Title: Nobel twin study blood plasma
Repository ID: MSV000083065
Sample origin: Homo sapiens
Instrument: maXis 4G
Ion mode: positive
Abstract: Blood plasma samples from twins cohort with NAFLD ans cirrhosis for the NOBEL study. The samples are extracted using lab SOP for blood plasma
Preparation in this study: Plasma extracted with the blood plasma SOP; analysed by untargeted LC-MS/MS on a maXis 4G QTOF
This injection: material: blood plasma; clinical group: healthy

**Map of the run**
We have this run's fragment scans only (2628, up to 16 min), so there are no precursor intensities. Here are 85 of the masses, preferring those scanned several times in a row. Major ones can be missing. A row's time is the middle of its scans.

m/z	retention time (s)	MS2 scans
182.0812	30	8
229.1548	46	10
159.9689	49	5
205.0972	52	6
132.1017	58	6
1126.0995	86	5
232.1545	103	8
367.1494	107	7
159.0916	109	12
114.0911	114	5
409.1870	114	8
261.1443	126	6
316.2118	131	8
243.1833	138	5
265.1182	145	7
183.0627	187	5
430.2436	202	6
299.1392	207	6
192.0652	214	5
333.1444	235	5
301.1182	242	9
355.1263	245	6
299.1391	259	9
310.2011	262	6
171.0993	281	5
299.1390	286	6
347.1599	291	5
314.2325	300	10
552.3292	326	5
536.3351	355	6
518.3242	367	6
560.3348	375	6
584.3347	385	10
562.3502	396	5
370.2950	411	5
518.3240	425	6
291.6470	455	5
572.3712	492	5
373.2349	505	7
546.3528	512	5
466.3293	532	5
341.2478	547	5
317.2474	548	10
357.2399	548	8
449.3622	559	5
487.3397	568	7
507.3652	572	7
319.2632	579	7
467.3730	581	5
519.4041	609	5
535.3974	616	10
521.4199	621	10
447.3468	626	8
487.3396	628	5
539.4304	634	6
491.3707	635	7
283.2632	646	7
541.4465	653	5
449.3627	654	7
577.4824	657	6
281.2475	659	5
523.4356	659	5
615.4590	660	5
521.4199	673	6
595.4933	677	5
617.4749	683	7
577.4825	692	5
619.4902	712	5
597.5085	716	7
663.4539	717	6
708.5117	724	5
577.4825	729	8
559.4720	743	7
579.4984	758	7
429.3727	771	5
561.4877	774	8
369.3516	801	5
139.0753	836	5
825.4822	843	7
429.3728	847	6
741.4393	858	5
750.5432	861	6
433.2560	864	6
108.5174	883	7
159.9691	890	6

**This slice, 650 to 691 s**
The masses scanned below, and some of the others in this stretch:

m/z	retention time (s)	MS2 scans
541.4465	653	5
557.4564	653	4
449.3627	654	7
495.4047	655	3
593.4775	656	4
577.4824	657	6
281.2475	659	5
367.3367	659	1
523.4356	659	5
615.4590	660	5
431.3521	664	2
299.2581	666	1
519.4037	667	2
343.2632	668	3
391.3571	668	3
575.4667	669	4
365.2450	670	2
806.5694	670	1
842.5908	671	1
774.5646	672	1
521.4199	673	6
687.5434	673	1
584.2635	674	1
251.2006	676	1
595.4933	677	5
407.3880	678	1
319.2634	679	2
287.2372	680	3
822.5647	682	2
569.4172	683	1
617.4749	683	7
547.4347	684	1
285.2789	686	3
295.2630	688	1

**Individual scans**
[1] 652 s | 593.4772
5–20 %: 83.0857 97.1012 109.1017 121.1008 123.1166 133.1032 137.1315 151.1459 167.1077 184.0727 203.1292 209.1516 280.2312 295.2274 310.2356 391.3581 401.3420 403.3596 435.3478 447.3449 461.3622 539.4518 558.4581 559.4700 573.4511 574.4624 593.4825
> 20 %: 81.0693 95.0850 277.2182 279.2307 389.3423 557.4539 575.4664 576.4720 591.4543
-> Composition C36H65O6+; not identified further. (p = 0.95).
Peak formulas, by exact mass: 81.0693: C6H9+; 83.0857: C6H11+; 95.0850: C7H11+; 97.1012: C7H13+; 109.1017: C8H13+; 121.1008: C9H13+; 123.1166: C9H15+; 137.1315: C10H17+; 279.2307: C18H31O2+; 401.3420: C27H45O2+; 447.3449: C28H47O4+; 461.3622: C29H49O4+; 557.4539: C36H61O4+; 575.4664: C36H63O5+; 576.4720: C36H64O5+•; 593.4825: C36H65O6+ precursor

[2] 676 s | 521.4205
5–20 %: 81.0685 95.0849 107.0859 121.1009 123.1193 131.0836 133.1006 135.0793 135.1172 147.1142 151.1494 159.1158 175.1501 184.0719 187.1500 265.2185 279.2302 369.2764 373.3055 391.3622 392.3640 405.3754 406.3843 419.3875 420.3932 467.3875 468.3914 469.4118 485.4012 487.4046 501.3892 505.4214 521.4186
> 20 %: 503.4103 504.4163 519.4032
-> C32H57O5+; most likely C32H56O5 as [M+H]+. No structure assigned. (p = 0.72).
Peak formulas, by exact mass: 95.0849: C7H11+; 107.0859: C8H11+; 121.1009: C9H13+; 133.1006: C10H13+; 135.0793: C9H11O+; 135.1172: C10H15+; 159.1158: C12H15+; 419.3875: C28H51O2+; 467.3875: C32H51O2+; 503.4103: C32H55O4+; 521.4186: C32H57O5+ precursor

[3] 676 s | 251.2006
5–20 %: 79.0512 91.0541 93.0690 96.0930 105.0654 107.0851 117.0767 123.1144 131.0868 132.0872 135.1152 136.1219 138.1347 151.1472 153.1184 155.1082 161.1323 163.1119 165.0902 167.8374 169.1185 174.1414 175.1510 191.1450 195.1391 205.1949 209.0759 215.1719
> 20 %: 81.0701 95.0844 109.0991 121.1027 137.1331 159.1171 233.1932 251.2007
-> Composition C16H27O2+; not identified further.

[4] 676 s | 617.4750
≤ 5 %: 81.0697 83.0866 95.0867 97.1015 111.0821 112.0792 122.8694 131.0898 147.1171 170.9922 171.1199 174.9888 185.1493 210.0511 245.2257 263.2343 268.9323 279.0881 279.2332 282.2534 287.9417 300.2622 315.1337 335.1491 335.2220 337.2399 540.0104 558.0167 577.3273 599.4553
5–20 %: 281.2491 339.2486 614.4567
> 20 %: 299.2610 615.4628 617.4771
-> Ion formula probably C36H66NaO6+. This scan alone may not settle the call.

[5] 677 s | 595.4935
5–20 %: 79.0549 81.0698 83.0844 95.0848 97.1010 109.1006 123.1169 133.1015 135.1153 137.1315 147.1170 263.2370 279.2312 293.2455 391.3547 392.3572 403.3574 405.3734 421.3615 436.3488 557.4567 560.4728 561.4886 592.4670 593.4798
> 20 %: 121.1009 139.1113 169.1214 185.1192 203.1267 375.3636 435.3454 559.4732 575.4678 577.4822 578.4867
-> Ion formula probably C36H67O6+. (p = 0.85).
Peak formulas, by exact mass: 79.0549: C6H7+; 81.0698: C6H9+; 83.0844: C6H11+; 95.0848: C7H11+; 97.1010: C7H13+; 109.1006: C8H13+; 121.1009: C9H13+; 123.1169: C9H15+; 133.1015: C10H13+; 137.1315: C10H17+; 139.1113: C9H15O+; 147.1170: C11H15+; 169.1214: C10H17O2+; 203.1267: C10H19O4+; 263.2370: C18H31O+; 279.2312: C18H31O2+; 403.3574: C27H47O2+; 435.3454: C27H47O4+; 577.4822: C36H65O5+

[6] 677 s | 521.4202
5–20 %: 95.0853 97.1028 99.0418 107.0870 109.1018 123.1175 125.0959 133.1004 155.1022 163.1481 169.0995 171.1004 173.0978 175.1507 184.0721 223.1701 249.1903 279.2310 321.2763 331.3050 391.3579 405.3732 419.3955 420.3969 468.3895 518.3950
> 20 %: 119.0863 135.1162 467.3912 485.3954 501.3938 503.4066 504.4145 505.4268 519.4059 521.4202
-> Ion formula probably C32H57O5+.

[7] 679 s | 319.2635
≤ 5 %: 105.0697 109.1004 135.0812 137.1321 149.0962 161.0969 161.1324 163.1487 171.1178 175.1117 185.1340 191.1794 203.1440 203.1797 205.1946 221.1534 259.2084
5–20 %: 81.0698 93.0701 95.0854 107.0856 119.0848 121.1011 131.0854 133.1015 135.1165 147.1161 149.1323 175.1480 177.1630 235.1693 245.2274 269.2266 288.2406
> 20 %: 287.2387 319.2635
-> Tentatively the lipid FA 20:4 methyl ester (C21H34O2, [M+H]+). (p = 0.55).
Peak formulas, by exact mass: 81.0698: C6H9+; 93.0701: C7H9+; 95.0854: C7H11+; 105.0697: C8H9+; 107.0856: C8H11+; 109.1004: C8H13+; 119.0848: C9H11+; 121.1011: C9H13+; 131.0854: C10H11+; 133.1015: C10H13+; 135.0812: C9H11O+; 135.1165: C10H15+; 137.1321: C10H17+; 147.1161: C11H15+; 149.0962: C10H13O+; 149.1323: C11H17+; 161.1324: C12H17+; 163.1487: C12H19+; 175.1117: C12H15O+; 175.1480: C13H19+; 177.1630: C13H21+; 191.1794: C14H23+; 203.1797: C15H23+; 205.1946: C15H25+; 221.1534: C14H21O2+; 235.1693: C15H23O2+; 269.2266: C20H29+; 319.2635: C21H35O2+ precursor

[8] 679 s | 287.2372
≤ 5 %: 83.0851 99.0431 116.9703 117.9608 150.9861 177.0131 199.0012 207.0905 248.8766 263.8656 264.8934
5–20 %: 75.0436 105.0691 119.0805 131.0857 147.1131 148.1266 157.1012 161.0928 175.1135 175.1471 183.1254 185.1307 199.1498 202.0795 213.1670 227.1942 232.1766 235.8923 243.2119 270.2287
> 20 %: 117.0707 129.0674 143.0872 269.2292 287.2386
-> Fragments with one fitting formula: 157.1012 C12H13+, 131.0857 C10H11+, 83.0851 C6H11+, 75.0436 C3H7O2+. No confident formula. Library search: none.

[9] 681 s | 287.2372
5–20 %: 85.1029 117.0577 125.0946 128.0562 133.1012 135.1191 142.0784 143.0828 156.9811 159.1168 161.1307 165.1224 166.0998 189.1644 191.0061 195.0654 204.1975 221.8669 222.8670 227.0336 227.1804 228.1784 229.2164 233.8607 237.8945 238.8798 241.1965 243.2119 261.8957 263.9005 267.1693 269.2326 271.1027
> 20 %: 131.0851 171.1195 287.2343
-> Fragments with one fitting formula: 159.1168 C12H15+, 133.1012 C10H13+, 131.0851 C10H11+. No confident formula. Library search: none.

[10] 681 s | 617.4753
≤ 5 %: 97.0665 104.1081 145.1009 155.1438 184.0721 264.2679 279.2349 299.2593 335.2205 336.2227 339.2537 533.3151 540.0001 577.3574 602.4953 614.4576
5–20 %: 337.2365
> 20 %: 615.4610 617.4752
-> Ion formula probably C36H66NaO6+. This scan alone may not settle the call.

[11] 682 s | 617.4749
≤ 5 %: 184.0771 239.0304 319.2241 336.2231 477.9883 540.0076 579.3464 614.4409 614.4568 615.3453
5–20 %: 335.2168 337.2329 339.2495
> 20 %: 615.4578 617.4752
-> Ion formula probably C36H66NaO6+.

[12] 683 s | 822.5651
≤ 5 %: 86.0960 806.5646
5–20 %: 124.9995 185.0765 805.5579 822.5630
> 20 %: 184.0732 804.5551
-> Likely the lipid PC 38:6;O (C46H80NO9P, [M+H]+). (p = 0.90).
Peak formulas, by exact mass: 124.9995: C2H6O4P+; 184.0732: C5H15NO4P+; 804.5551: C46H79NO8P+; 805.5579: C46H80NO8P+•; 822.5630: C46H81NO9P+ precursor

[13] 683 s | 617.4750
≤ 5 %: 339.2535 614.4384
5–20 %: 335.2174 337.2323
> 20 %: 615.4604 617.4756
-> C36H66NaO6+; most likely C36H66O6 as [M+Na]+. No structure assigned.

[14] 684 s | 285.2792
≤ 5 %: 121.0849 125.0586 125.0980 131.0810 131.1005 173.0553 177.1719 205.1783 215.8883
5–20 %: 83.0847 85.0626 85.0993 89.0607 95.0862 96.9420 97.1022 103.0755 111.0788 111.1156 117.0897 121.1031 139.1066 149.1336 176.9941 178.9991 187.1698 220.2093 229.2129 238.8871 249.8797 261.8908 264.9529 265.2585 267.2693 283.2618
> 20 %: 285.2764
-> Mass differences fit H2O to 267.2693. Fragments with one fitting formula: 103.0755 C5H11O2+. No confident formula. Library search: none.

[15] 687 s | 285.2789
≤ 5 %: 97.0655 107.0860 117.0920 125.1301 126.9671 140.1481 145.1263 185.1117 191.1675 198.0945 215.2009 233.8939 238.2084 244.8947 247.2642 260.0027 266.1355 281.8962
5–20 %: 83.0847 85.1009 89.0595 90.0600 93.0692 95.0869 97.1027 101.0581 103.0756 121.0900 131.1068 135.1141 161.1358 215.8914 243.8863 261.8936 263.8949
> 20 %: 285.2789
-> Composition C18H37O2+; not identified further.

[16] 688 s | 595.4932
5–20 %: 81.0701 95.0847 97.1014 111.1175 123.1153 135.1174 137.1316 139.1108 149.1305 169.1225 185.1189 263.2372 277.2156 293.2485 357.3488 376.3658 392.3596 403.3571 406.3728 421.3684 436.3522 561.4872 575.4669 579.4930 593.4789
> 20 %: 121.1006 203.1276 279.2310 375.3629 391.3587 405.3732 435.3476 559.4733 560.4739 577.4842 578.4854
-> Ion formula probably C36H67O6+.

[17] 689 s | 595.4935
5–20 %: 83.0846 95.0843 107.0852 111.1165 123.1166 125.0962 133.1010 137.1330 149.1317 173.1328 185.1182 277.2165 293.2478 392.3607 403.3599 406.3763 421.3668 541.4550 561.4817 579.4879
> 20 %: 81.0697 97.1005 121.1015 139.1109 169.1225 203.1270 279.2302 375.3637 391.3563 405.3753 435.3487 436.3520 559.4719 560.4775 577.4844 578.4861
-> Composition C36H67O6+; not identified further. (p = 0.91).
Peak formulas, by exact mass: 81.0697: C6H9+; 83.0846: C6H11+; 97.1005: C7H13+; 107.0852: C8H11+; 111.1165: C8H15+; 121.1015: C9H13+; 123.1166: C9H15+; 125.0962: C8H13O+; 133.1010: C10H13+; 137.1330: C10H17+; 139.1109: C9H15O+; 149.1317: C11H17+; 169.1225: C10H17O2+; 173.1328: C13H17+; 203.1270: C10H19O4+; 277.2165: C18H29O2+; 293.2478: C19H33O2+; 391.3563: C26H47O2+; 421.3668: C27H49O3+; 559.4719: C36H63O4+

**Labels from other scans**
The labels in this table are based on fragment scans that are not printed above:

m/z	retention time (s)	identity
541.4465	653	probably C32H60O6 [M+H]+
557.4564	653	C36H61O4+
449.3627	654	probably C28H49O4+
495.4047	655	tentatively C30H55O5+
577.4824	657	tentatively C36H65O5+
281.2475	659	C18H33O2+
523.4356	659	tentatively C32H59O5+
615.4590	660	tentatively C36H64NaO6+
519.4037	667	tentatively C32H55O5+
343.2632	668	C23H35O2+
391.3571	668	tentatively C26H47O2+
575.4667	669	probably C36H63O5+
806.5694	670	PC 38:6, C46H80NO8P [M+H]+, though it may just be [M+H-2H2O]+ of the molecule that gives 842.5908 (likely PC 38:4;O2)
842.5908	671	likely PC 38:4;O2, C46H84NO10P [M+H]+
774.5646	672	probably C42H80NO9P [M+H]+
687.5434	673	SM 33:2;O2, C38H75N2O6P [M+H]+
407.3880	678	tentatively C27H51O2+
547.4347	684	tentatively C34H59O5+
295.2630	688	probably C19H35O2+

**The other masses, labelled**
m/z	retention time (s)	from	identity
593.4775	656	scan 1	C36H65O6+
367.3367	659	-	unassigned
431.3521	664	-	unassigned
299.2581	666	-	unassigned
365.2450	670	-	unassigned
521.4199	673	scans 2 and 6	probably C32H56O5 [M+H]+
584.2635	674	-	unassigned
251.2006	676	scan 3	probably C16H27O2+
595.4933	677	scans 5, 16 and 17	tentatively C36H67O6+
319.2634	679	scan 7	tentatively FA 20:4 methyl ester, C21H34O2 [M+H]+
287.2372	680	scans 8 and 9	unassigned
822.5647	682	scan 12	likely PC 38:6;O, C46H80NO9P [M+H]+
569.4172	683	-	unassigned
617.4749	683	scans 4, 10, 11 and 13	probably C36H66O6 [M+Na]+
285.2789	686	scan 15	probably C18H37O2+